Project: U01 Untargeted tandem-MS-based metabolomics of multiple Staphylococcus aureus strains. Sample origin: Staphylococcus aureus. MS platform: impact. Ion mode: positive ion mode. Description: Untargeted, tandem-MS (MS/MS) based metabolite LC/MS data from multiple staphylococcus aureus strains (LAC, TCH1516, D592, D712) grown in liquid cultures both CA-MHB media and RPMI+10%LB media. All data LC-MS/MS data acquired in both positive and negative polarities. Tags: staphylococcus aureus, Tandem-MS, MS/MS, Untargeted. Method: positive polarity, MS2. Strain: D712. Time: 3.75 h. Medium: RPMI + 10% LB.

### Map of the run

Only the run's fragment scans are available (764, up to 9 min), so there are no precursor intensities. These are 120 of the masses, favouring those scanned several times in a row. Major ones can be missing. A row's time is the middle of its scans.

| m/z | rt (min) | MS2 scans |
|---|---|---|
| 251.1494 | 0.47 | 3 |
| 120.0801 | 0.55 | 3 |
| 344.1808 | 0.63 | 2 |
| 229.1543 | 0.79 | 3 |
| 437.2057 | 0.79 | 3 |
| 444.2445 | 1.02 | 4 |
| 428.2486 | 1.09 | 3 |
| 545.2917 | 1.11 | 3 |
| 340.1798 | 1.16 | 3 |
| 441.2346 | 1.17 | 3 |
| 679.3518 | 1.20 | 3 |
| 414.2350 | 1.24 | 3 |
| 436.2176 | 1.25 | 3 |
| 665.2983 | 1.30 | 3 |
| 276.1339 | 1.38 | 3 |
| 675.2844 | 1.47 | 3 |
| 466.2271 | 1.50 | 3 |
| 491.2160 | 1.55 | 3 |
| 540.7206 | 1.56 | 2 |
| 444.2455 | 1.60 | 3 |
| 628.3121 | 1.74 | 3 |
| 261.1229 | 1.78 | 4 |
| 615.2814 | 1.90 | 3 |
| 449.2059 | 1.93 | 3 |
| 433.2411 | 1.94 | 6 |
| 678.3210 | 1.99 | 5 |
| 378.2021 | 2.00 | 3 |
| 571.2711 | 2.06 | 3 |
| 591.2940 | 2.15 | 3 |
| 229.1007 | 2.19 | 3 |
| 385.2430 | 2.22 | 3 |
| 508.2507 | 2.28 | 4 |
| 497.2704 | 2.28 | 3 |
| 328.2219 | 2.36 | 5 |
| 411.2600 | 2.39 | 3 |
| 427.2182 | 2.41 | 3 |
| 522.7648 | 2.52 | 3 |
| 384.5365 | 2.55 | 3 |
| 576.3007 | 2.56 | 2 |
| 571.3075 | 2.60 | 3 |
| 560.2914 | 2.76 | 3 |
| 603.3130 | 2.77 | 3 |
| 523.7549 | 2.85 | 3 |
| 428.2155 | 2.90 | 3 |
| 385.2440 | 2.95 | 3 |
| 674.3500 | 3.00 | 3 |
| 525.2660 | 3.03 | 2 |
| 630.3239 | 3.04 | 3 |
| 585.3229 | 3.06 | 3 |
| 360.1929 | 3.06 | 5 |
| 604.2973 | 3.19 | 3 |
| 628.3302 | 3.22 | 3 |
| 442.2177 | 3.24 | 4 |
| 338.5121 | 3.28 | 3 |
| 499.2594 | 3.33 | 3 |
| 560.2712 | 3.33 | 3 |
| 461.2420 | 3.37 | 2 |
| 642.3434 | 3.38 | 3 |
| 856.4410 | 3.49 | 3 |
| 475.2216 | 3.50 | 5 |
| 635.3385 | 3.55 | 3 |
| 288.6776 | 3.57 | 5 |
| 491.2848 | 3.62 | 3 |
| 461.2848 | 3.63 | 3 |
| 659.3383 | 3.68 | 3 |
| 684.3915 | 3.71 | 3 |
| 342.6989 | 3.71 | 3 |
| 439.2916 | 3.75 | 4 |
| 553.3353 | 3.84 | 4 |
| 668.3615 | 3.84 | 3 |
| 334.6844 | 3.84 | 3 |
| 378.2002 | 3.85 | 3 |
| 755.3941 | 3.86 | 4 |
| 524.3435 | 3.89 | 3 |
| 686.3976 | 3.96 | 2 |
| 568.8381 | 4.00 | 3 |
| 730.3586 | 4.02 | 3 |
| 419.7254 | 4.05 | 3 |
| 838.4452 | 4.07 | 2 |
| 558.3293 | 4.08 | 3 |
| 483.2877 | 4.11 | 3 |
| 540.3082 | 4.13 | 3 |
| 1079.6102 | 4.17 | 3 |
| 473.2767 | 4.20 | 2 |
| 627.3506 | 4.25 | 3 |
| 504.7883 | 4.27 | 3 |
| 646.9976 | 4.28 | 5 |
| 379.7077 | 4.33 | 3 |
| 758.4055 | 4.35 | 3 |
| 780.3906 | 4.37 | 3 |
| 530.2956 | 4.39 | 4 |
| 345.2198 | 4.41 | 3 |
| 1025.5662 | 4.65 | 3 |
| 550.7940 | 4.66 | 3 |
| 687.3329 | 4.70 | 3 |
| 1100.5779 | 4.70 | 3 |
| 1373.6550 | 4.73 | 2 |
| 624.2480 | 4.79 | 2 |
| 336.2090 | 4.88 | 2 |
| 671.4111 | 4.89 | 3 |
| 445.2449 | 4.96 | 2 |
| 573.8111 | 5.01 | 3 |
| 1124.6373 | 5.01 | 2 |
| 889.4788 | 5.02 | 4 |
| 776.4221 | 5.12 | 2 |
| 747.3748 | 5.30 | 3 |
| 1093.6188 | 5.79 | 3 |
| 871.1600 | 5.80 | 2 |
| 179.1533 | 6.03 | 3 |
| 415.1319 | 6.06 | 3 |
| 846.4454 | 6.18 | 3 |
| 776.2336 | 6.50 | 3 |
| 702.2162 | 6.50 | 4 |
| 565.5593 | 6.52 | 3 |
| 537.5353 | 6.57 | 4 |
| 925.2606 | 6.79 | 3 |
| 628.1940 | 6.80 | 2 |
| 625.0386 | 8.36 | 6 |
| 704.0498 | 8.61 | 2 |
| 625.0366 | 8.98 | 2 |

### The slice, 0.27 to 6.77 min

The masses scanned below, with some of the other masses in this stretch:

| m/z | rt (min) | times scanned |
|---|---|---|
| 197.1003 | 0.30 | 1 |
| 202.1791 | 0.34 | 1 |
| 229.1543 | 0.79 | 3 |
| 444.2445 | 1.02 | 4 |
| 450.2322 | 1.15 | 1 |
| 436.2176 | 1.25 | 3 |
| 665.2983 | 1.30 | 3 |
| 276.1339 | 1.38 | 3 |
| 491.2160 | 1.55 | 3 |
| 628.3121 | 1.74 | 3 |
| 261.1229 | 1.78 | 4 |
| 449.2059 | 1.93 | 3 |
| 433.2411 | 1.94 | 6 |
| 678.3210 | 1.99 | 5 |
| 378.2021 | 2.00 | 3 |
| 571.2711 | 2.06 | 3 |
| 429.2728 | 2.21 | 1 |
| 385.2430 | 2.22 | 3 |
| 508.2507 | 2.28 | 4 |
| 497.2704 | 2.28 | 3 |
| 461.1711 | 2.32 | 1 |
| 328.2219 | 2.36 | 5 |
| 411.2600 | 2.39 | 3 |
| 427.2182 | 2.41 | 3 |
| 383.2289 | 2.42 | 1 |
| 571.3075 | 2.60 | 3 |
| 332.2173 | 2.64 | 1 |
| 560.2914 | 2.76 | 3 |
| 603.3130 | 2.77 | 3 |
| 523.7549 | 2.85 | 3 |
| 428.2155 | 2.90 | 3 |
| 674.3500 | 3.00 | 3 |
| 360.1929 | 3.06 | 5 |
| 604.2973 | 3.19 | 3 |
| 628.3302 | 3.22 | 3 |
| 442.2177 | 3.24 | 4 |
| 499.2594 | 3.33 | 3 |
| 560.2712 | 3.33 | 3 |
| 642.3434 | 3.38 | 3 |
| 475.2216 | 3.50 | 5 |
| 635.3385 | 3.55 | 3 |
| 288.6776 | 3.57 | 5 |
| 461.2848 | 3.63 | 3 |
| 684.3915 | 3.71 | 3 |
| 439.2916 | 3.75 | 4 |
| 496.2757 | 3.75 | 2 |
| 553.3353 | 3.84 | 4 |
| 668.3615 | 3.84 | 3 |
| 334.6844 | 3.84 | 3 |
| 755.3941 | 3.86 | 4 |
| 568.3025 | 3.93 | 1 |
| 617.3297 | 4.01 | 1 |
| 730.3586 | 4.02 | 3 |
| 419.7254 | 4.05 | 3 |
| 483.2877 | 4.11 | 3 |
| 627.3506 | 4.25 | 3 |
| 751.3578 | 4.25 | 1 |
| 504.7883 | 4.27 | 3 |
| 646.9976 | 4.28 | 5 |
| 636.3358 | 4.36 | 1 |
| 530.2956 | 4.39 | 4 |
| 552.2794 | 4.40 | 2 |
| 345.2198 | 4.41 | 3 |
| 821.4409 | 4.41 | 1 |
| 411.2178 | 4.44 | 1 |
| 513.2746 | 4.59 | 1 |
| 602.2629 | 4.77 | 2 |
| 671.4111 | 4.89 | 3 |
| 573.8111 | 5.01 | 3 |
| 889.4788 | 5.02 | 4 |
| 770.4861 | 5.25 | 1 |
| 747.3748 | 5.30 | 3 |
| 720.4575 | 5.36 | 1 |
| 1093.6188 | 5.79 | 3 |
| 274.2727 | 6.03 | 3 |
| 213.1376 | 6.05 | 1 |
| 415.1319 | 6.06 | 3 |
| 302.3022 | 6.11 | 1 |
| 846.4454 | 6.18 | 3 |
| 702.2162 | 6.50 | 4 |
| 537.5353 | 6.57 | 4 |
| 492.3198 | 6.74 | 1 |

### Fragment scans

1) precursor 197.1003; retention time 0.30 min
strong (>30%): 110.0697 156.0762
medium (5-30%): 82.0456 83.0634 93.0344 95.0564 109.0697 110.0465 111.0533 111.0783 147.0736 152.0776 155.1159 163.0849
Ion formula probably C6H14N4NaO2+. This spectrum alone may not be enough to confirm it.
Peak formulas, by exact mass:
- m/z 95.0564 C3H8N2Na+ (C3H6N2O2 lost)
- m/z 110.0697 C5H8N3+
- m/z 152.0776 C5H11N3NaO+ (CH3NO lost)
- m/z 156.0762 C6H10N3O2+
Possible structures for C6H14N4O2 [M+Na]+ (probability):
- Arginine, NC(N)=NCCCC(N)C(=O)O: 0.10
- not listed: 0.90

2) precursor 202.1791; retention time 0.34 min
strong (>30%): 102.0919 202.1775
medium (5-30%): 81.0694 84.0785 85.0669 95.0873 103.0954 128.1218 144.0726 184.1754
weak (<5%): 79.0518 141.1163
Composition C11H24NO2+; not identified further. A better scan would help confirm this.
Peak formulas, by exact mass:
- m/z 81.0694 C6H9+
- m/z 102.0919 C5H12NO+ (C6H12O lost)
- m/z 202.1775 precursor
Possible structures for C11H23NO2 [M+H]+ (probability):
- 4-Hydroxy-1-(2-hydroxyethyl)-2,2,6,6-tetramethylpiperidine, CC1(C)CC(O)CC(C)(C)N1CCO: 0.14
- not listed: 0.86

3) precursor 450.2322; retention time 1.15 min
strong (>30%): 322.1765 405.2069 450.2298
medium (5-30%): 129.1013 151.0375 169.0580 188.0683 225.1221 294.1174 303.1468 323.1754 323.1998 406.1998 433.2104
Ion C19H33N5NaO6+, likely [M+Na]+ of C19H33N5O6; structure open. A better scan would help confirm this.
Peak formulas, by exact mass:
- m/z 129.1013 C6H13N2O+
- m/z 151.0375 C8H7O3+
- m/z 169.0580 C5H10N2NaO3+
- m/z 322.1765 C16H24N3O4+ (C3H9N2NaO2 lost)
- m/z 405.2069 C18H30N4NaO5+ (CH3NO lost)
- m/z 406.1998 C17H29N5NaO5+ (C2H4O lost)
- m/z 450.2298 precursor
Possible structures for C19H33N5O6 [M+Na]+ (probability):
- CC(C)CC(NC(=O)C(C)N)C(=O)N1CCCC1C(=O)NC(CCC(N)=O)C(=O)O (in silico): 0.12
- CCC(C)C(NC(=O)C(C)N)C(=O)N1CCCC1C(=O)NC(CCC(N)=O)C(=O)O (in silico): 0.04
- not listed: 0.84

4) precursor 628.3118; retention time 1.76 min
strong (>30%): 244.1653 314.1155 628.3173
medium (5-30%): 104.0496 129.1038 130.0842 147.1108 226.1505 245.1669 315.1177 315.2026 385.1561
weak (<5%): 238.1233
Fragments with one fitting formula: 147.1108 C6H15N2O2+, 104.0496 C7H6N+. No formula scored well. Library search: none.

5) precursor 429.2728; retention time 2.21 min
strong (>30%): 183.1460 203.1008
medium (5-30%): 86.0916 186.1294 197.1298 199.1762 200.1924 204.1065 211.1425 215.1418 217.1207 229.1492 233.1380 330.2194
Ion C20H37N4O6+, likely [M+H]+ of C20H36N4O6; structure open. Likely class: Polypeptides. A better scan would help confirm this.
Peak formulas, by exact mass:
- m/z 197.1298 C15H17+
- m/z 203.1008 C8H15N2O4+
- m/z 211.1425 C11H19N2O2+
- m/z 215.1418 C15H19O+
- m/z 217.1207 C14H17O2+

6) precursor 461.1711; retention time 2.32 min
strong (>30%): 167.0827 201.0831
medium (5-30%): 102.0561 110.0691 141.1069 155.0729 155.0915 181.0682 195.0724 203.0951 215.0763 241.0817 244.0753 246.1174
Ion C18H29N4O8S+, likely [M+H]+ of C18H28N4O8S; structure open. A better scan would help confirm this.
Peak formulas, by exact mass:
- m/z 110.0691 C5H8N3+
- m/z 155.0915 C6H11N4O+
- m/z 167.0827 C5H15N2O2S+
- m/z 203.0951 C7H15N4OS+
Possible structures (probability):
- CSCCC(NC(=O)C1CCC(=O)N1)C(=O)NC(CCC(=O)O)C(=O)NC(C)C(=O)O as [M+H]+ (in silico): 0.15
- CSCCC(NC(=O)C(N)CCC(=O)O)C(=O)NC(CCC(=O)O)C(=O)NC(C)C(=O)O as [M+H-H2O]+ (in silico): 0.03
- not listed: 0.82

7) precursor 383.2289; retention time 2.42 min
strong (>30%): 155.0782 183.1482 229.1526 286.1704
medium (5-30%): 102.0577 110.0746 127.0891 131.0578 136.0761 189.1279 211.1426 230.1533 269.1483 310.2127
Ion C18H31N4O5+, likely [M+H]+ of C18H30N4O5; structure open.
Peak formulas, by exact mass:
- m/z 136.0761 C8H10NO+
- m/z 183.1482 C10H19N2O+
- m/z 211.1426 C11H19N2O2+ (C7H12N2O3 lost)
- m/z 229.1526 C11H21N2O3+ (C7H10N2O2 lost)
- m/z 269.1483 C13H21N2O4+ (C5H10N2O lost)
- m/z 310.2127 C16H28N3O3+ (C2H3NO2 lost)
Possible structures for C18H30N4O5 [M+H]+ (probability):
- CCC(C)C(NC(=O)C1CCCN1C(=O)CNC(=O)C1CCCN1)C(=O)O (in silico): 0.05
- CC(C)CC(NC(=O)C1CCCN1C(=O)CNC(=O)C1CCCN1)C(=O)O (in silico): 0.04
- CCC(C)C(NC(=O)C1CCCN1C(=O)CN)C(=O)N1CCCC1C(=O)O: 0.04
- not listed: 0.87

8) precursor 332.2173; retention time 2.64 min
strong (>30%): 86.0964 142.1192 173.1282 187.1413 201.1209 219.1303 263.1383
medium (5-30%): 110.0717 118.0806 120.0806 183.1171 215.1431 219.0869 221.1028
Ion C15H30N3O5+, likely [M+H]+ of C15H29N3O5; structure open.
Peak formulas, by exact mass:
- m/z 86.0964 C5H12N+
- m/z 120.0806 C8H10N+
- m/z 173.1282 C8H17N2O2+ (C7H13NO3 lost)
- m/z 183.1171 C14H15+
- m/z 187.1413 C9H19N2O2+ (C6H11NO3 lost)
- m/z 201.1209 C9H17N2O3+ (C6H13NO2 lost)
Possible structures for C15H29N3O5 [M+H]+ (probability):
- Leu-Thr-Val, CC(C)CC(N)C(=O)NC(C(=O)NC(C(=O)O)C(C)C)C(C)O: 0.07
- Ile-Thr-Val, CCC(C)C(N)C(=O)NC(C(=O)NC(C(=O)O)C(C)C)C(C)O: 0.05
- not listed: 0.88

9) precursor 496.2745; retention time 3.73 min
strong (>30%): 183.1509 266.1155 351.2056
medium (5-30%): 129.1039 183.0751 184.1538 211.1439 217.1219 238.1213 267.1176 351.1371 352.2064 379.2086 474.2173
Ion C23H38N5O7+, likely [M+H]+ of C23H37N5O7; structure open.
Peak formulas, by exact mass:
- m/z 183.0751 C8H11N2O3+
- m/z 211.1439 C11H19N2O2+
- m/z 217.1219 C14H17O2+
- m/z 238.1213 C16H16NO+
- m/z 266.1155 C17H16NO2+
- m/z 351.2056 C22H27N2O2+
Possible structures for C23H37N5O7 [M+H]+ (probability):
- CCC(C)C(NC(=O)C1CCCN1C(=O)CNC(=O)C1CCC(=O)N1)C(=O)NC(C(=O)O)C(C)C (in silico): 0.15
- CC(C)CC(NC(=O)C1CCCN1C(=O)CNC(=O)C1CCC(=O)N1)C(=O)NC(C(=O)O)C(C)C (in silico): 0.04
- not listed: 0.81

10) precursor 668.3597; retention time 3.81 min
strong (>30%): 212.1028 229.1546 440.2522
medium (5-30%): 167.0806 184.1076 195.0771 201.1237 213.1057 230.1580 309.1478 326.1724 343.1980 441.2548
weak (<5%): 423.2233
Ion C30H50N7O10+, likely [M+H]+ of C30H49N7O10; structure open. Likely class: Peptidomimetics.
Peak formulas, by exact mass:
- m/z 167.0806 C8H11N2O2+
- m/z 184.1076 C8H14N3O2+
- m/z 201.1237 C9H17N2O3+
- m/z 229.1546 C11H21N2O3+
- m/z 423.2233 C20H31N4O6+
- m/z 440.2522 C25H34N3O4+

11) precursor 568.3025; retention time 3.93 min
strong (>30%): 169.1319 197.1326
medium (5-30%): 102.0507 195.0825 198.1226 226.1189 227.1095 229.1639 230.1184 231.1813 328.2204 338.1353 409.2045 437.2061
Ion C26H42N5O9+, likely [M+H]+ of C26H41N5O9; structure open. A better scan would help confirm this.
Peak formulas, by exact mass:
- m/z 169.1319 C9H17N2O+
- m/z 197.1326 C15H17+
- m/z 198.1226 C9H16N3O2+
- m/z 229.1639 C10H21N4O2+
- m/z 328.2204 C16H30N3O4+
- m/z 409.2045 C19H29N4O6+ (C7H13NO3 lost)
- m/z 437.2061 C25H29N2O5+

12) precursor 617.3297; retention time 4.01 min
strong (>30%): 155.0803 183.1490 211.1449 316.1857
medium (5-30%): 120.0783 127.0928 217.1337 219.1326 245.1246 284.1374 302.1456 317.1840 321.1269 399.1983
Ion C30H45N6O8+, likely [M+H]+ of C30H44N6O8; structure open. Likely class: Polypeptides.
Peak formulas, by exact mass:
- m/z 155.0803 C7H11N2O2+
- m/z 183.1490 C10H19N2O+
- m/z 211.1449 C16H19+
- m/z 217.1337 C13H17N2O+
- m/z 284.1374 C16H18N3O2+
- m/z 317.1840 C18H25N2O3+
Possible structures for C30H44N6O8 [M+H]+ (probability):
- CC(C)CC(NC(=O)C1CCCN1C(=O)C(Cc1ccccc1)NC(=O)C1CCCN1C(=O)CN)C(=O)NC(CO)C(=O)O (in silico): 0.08
- CCC(C)C(NC(=O)C1CCCN1C(=O)C(Cc1ccccc1)NC(=O)C1CCCN1C(=O)CN)C(=O)NC(CO)C(=O)O (in silico): 0.08
- not listed: 0.84

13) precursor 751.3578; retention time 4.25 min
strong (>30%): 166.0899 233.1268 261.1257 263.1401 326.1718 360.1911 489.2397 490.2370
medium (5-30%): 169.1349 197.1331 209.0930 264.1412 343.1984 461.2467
Likely CC(C)C(NC(=O)C1CCCN1C(=O)C(N)Cc1ccc(O)cc1)C(=O)NC(CCC(=O)O)C(=O)N1CCCC1C(=O)NC(Cc1ccccc1)C(=O)O or a close isomer (C38H50N6O10, [M+H]+).
Peak formulas, by exact mass:
- m/z 233.1268 C13H17N2O2+
- m/z 261.1257 C19H17O+
- m/z 263.1401 C19H19O+
- m/z 326.1718 C20H24NO3+
- m/z 343.1984 C20H27N2O3+

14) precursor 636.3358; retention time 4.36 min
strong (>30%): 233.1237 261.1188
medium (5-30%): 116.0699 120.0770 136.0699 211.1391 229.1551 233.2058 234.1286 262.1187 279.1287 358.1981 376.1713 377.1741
Ion formula probably C34H46N5O7+.
Peak formulas, by exact mass:
- m/z 116.0699 C5H10NO2+
- m/z 136.0699 C3H10N3O3+
- m/z 211.1391 C6H19N4O4+
- m/z 233.1237 C8H17N4O4+
- m/z 279.1287 C9H19N4O6+
Possible structures for C34H45N5O7 [M+H]+ (probability):
- CCC(C)C(NC(=O)C1CCCN1C(=O)C(N)Cc1ccc(O)cc1)C(=O)N1CCCC1C(=O)NC(Cc1ccccc1)C(=O)O: 0.19
- CCC(C)C(NC(=O)C1CCCN1C(=O)C(Cc1ccccc1)NC(=O)C1CCCN1C(=O)C(N)Cc1ccc(O)cc1)C(=O)O: 0.05
- not listed: 0.76

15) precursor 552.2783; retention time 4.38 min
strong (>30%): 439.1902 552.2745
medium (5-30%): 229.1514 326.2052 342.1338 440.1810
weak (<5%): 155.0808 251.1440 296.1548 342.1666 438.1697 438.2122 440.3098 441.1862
Ion C27H39N5NaO6+, likely [M+Na]+ of C27H39N5O6; structure open. A better scan would help confirm this.
Peak formulas, by exact mass:
- m/z 251.1440 C10H20N4NaO2+
- m/z 438.1697 C20H25N5NaO5+ (C7H14O lost)
- m/z 439.1902 C21H28N4NaO5+ (C6H11NO lost)
- m/z 552.2745 precursor
Possible structures for C27H39N5O6 [M+Na]+ (probability):
- CCC(C)C(NC(=O)C1CCCN1C(=O)C(Cc1ccccc1)NC(=O)C1CCCN1C(=O)CN)C(=O)O: 0.43
- CC(C)CC(NC(=O)C1CCCN1C(=O)C(Cc1ccccc1)NC(=O)C1CCCN1C(=O)CN)C(=O)O: 0.10
- not listed: 0.47

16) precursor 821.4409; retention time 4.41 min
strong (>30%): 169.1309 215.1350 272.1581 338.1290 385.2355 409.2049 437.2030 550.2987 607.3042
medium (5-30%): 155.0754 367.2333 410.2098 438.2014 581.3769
Ion C38H61N8O12+, likely [M+H]+ of C38H60N8O12; structure open.
Possible structures for C38H60N8O12 [M+H]+ (probability):
- CC(C)CC(NC(=O)C(NC(=O)C1CCCN1C(=O)C(CCC(=O)O)NC(=O)C1CCC(=O)N1)C(C)C)C(=O)NCC(=O)N1CCCC1C(=O)NC(C(=O)O)C(C)C (in silico): 0.20
- not listed: 0.80

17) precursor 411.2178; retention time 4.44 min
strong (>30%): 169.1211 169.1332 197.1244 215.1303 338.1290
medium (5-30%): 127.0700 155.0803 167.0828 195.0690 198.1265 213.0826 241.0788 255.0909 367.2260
[M+H]+ of C23H27FN4O2, probably Famitinib, CCN(CC)CCN1CCc2[nH]c(C=C3C(=O)Nc4ccc(F)cc43)c(C)c2C1=O.
Peak formulas, by exact mass:
- m/z 155.0803 C7H11N2O2+
- m/z 169.1211 C10H17O2+
- m/z 169.1332 C9H17N2O+
- m/z 255.0909 C15H12FN2O+ (C8H16N2O lost)
- m/z 338.1290 C19H17FN3O2+ (*CCN1CCc2[nH]c(C=C3C(=O)Nc4ccc(F)cc43)c(C)c2C1=O)
- m/z 367.2260 C22H28FN4+ (CO2 lost)
Possible structures for C23H27FN4O2 [M+H]+ (probability):
- Famitinib, CCN(CC)CCN1CCc2[nH]c(C=C3C(=O)Nc4ccc(F)cc43)c(C)c2C1=O: 0.83
- not listed: 0.17

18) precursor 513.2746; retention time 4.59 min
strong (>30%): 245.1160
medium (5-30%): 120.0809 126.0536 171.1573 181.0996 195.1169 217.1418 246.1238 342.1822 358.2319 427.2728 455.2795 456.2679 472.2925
Neutral losses: C3H2O3 to 427.2728. Fragments with one fitting formula: 120.0809 C8H10N+. No formula scored well. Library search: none.

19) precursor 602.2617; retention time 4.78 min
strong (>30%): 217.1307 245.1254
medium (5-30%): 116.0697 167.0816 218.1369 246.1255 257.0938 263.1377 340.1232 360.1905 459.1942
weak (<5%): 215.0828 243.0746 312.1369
Ion C29H40N5O7S+, likely [M+H]+ of C29H39N5O7S; structure open.
Peak formulas, by exact mass:
- m/z 116.0697 C5H10NO2+
- m/z 167.0816 C8H11N2O2+
- m/z 263.1377 C14H19N2O3+
Possible structures for C29H39N5O7S [M+H]+ (probability):
- CSCCC(NC(=O)C1CCC(=O)N1)C(=O)N1CCCC1C(=O)NC(Cc1ccccc1)C(=O)N1CCCC1C(=O)O (in silico): 0.22
- not listed: 0.78

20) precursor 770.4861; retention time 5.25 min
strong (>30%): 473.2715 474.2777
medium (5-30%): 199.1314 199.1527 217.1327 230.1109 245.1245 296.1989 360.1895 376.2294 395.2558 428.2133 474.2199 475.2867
Ion formula probably C40H64N7O8+. A better scan would help confirm this.
Peak formulas, by exact mass:
- m/z 199.1314 C11H19O3+
- m/z 217.1327 C13H17N2O+
- m/z 230.1109 C9H16N3O4+
- m/z 296.1989 C20H26NO+
- m/z 474.2199 C24H32N3O7+
Possible structures for C40H63N7O8 [M+H]+ (probability):
- CC(C)CC(NC(=O)C(Cc1ccccc1)NC(=O)C1CCCN1C(=O)C1CCCN1C(=O)C(NC(=O)C(NC(=O)C(N)C(C)C)C(C)C)C(C)C)C(=O)O (in silico): 0.10
- not listed: 0.90

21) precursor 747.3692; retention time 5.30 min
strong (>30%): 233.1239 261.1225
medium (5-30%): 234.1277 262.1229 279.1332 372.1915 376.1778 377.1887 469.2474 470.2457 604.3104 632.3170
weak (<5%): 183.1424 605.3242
Ion C39H51N6O9+, likely [M+H]+ of C39H50N6O9; structure open.
Peak formulas, by exact mass:
- m/z 233.1239 C8H17N4O4+
- m/z 261.1225 C14H17N2O3+
- m/z 470.2457 C22H36N3O8+

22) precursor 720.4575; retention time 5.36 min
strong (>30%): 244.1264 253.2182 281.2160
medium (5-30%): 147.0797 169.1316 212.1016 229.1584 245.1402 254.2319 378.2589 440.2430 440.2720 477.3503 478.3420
No formula scored well. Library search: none.

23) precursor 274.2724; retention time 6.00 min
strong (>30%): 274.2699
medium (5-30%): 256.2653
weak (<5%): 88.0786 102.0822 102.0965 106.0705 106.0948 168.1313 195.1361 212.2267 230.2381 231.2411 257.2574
Composition C16H36NO2+; not identified further. A better scan would help confirm this.

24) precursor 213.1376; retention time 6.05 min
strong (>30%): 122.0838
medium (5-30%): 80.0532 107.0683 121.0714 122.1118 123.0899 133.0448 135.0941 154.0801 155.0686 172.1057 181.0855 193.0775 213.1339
Ion C14H17N2+, likely [M+H]+ of C14H16N2; structure open. A better scan would help confirm this.
Possible structures for C14H16N2 [M+H]+ (probability):
- 3,5-dimethyl-2-(2-phenylethyl)pyrazine, Cc1cnc(CCc2ccccc2)c(C)n1: 0.08
- 2,5-dimethyl-3-(2-phenylethyl)pyrazine, Cc1cnc(C)c(CCc2ccccc2)n1 (in silico): 0.03
- not listed: 0.89

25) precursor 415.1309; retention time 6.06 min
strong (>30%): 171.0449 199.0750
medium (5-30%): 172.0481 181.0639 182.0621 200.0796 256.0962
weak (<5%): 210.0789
nafcillin, C21H22N2O5S, [M+H]+, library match (level 2). SMILES CCOc1ccc2ccccc2c1C(=O)NC1C(=O)N2C1SC(C)(C)C2C(=O)O.
Peak formulas, by exact mass:
- m/z 171.0449 C8H11O2S+
- m/z 182.0621 C9H12NOS+
- m/z 210.0789 C7H16NO4S+

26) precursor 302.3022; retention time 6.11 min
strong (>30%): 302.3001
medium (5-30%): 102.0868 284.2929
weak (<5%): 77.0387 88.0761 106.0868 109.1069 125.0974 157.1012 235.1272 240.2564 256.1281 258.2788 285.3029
Fragments with one fitting formula: 88.0761 C4H10NO+, 77.0387 C6H5+. No formula scored well. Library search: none.

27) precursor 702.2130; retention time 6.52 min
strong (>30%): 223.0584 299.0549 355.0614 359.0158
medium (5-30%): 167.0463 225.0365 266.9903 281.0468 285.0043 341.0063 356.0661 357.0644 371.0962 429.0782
Likely siloxane background ion. A better scan would help confirm this.

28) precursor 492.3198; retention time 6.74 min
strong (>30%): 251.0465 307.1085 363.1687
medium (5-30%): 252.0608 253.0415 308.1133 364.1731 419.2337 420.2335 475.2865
Tentatively bis(2,4-ditert-butylphenyl) hydrogen phosphate, CC(C)(C)c1ccc(OP(=O)(O)Oc2ccc(C(C)(C)C)cc2C(C)(C)C)c(C(C)(C)C)c1 (C28H43O4P, [M+NH4]+). Likely class: Organic phosphoric acids and derivatives.
Peak formulas, by exact mass:
- m/z 307.1085 C16H20O4P+ (C12H27N lost)
- m/z 363.1687 C20H28O4P+ (C8H19N lost)
- m/z 419.2337 C24H36O4P+ (C4H11N lost)
Possible structures for C28H43O4P [M+NH4]+ (probability):
- bis(2,4-ditert-butylphenyl) hydrogen phosphate, CC(C)(C)c1ccc(OP(=O)(O)Oc2ccc(C(C)(C)C)cc2C(C)(C)C)c(C(C)(C)C)c1: 0.62
- bis(2,6-ditert-butylphenyl) hydrogen phosphate, CC(C)(C)c1cccc(C(C)(C)C)c1OP(=O)(O)Oc1c(C(C)(C)C)cccc1C(C)(C)C: 0.04
- bis(3,5-ditert-butylphenyl) hydrogen phosphate, CC(C)(C)c1cc(OP(=O)(O)Oc2cc(C(C)(C)C)cc(C(C)(C)C)c2)cc(C(C)(C)C)c1: 0.03
- not listed: 0.31

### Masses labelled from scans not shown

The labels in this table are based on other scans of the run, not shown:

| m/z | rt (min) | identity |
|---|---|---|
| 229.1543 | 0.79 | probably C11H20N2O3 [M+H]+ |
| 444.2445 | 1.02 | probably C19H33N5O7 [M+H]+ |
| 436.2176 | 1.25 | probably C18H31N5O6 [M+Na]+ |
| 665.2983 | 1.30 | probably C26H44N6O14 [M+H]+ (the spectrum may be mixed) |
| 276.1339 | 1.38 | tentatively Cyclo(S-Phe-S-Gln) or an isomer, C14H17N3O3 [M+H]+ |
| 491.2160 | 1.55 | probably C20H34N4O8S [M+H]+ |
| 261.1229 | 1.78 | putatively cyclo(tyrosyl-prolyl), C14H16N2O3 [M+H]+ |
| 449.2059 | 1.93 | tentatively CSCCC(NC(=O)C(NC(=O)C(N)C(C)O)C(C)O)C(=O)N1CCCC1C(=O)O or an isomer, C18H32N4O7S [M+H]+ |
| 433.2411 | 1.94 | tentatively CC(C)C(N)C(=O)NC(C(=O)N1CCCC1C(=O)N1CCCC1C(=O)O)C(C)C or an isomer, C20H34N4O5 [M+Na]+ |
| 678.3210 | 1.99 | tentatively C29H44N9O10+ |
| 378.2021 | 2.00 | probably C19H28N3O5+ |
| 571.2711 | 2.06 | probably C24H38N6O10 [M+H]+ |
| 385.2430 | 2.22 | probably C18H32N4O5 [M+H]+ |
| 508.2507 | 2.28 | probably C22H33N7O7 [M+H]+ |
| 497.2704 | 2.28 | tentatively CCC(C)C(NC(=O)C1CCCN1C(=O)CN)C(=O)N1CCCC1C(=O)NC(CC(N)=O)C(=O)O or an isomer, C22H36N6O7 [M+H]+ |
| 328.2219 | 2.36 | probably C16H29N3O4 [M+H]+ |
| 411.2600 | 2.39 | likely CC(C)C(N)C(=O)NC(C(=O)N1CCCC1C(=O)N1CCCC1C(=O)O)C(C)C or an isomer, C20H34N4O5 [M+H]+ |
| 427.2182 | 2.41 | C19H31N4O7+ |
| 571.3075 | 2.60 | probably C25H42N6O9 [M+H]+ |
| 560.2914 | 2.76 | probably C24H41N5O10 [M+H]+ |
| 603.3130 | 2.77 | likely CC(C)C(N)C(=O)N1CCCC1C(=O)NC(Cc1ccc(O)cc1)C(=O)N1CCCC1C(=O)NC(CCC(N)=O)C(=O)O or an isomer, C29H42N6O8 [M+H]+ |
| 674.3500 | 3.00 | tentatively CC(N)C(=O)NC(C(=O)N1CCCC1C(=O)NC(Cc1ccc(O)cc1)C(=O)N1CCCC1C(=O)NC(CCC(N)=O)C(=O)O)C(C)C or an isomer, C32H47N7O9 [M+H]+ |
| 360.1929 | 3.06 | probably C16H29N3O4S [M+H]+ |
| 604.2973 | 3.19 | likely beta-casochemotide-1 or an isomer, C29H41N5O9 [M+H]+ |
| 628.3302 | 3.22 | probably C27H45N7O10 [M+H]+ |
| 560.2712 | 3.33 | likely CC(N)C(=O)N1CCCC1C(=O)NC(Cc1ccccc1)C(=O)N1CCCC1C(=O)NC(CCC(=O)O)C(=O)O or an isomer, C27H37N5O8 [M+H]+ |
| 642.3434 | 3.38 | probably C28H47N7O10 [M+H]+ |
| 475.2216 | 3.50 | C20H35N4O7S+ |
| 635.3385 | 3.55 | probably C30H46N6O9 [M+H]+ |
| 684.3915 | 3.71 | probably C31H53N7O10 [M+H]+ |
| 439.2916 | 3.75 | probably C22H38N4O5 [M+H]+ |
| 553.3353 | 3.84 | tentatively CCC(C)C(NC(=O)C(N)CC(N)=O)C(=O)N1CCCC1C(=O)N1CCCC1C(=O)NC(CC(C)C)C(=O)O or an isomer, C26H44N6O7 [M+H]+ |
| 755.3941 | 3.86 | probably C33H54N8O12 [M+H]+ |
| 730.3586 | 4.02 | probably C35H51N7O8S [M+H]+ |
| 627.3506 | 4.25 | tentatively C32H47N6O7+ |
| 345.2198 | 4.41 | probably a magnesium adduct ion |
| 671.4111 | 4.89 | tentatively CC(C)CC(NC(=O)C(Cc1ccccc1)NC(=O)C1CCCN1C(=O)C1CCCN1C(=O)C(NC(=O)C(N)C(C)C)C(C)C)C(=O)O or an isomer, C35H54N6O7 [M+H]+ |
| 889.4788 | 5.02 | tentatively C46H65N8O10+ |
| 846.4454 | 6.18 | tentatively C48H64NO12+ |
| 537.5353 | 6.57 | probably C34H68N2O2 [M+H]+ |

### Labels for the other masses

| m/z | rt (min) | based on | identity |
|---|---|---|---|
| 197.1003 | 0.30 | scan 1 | tentatively C6H14N4NaO2+ |
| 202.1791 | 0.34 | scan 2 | probably C11H24NO2+ |
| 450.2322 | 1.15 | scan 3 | probably C19H33N5O6 [M+Na]+ |
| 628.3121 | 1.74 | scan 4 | unknown |
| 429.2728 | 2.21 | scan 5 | probably C20H36N4O6 [M+H]+ |
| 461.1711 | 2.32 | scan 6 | probably C18H28N4O8S [M+H]+ |
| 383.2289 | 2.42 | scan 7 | probably C18H30N4O5 [M+H]+ |
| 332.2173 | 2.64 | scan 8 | probably C15H29N3O5 [M+H]+ |
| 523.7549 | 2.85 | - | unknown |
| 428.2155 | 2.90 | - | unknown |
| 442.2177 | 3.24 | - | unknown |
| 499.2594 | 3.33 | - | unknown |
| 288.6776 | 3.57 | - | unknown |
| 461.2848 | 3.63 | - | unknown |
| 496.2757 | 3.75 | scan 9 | probably C23H37N5O7 [M+H]+ |
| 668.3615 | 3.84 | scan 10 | probably C30H49N7O10 [M+H]+ |
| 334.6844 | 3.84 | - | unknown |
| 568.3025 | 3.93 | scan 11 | probably C26H41N5O9 [M+H]+ |
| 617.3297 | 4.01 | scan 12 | probably C30H44N6O8 [M+H]+ |
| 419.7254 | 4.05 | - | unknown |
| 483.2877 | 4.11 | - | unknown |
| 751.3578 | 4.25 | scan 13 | likely CC(C)C(NC(=O)C1CCCN1C(=O)C(N)Cc1ccc(O)cc1)C(=O)NC(CCC(=O)O)C(=O)N1CCCC1C(=O)NC(Cc1ccccc1)C(=O)O or an isomer, C38H50N6O10 [M+H]+ |
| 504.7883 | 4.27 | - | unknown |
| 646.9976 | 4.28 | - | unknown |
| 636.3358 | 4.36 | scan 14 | tentatively C34H46N5O7+ |
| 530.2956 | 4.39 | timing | probably [M+H]+ of the molecule that gives 552.2794 (C27H39N5O6) |
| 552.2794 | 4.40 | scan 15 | probably C27H39N5O6 [M+Na]+ |
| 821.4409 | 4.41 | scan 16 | probably C38H60N8O12 [M+H]+ |
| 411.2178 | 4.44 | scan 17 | likely Famitinib, C23H27FN4O2 [M+H]+ |
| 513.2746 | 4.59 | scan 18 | unknown |
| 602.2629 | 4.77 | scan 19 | probably C29H39N5O7S [M+H]+ |
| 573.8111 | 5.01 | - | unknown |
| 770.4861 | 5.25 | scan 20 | tentatively C40H64N7O8+ |
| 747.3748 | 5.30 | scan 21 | probably C39H50N6O9 [M+H]+ |
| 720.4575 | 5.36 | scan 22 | unknown |
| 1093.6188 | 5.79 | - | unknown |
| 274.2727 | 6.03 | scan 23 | probably C16H36NO2+ |
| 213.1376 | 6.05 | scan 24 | probably C14H16N2 [M+H]+ |
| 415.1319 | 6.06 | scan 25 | putatively nafcillin, C21H22N2O5S [M+H]+ |
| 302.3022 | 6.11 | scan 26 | unknown |
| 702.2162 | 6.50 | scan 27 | probably a siloxane background ion |
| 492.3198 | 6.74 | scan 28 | tentatively bis(2,4-ditert-butylphenyl) hydrogen phosphate, C28H43O4P [M+NH4]+, usually a lab contaminant |

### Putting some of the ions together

- At 4.40 min, 2 masses probably come from one molecule, C27H39N5O6: 552.2794 [M+Na]+ and 530.2956 [M+H]+.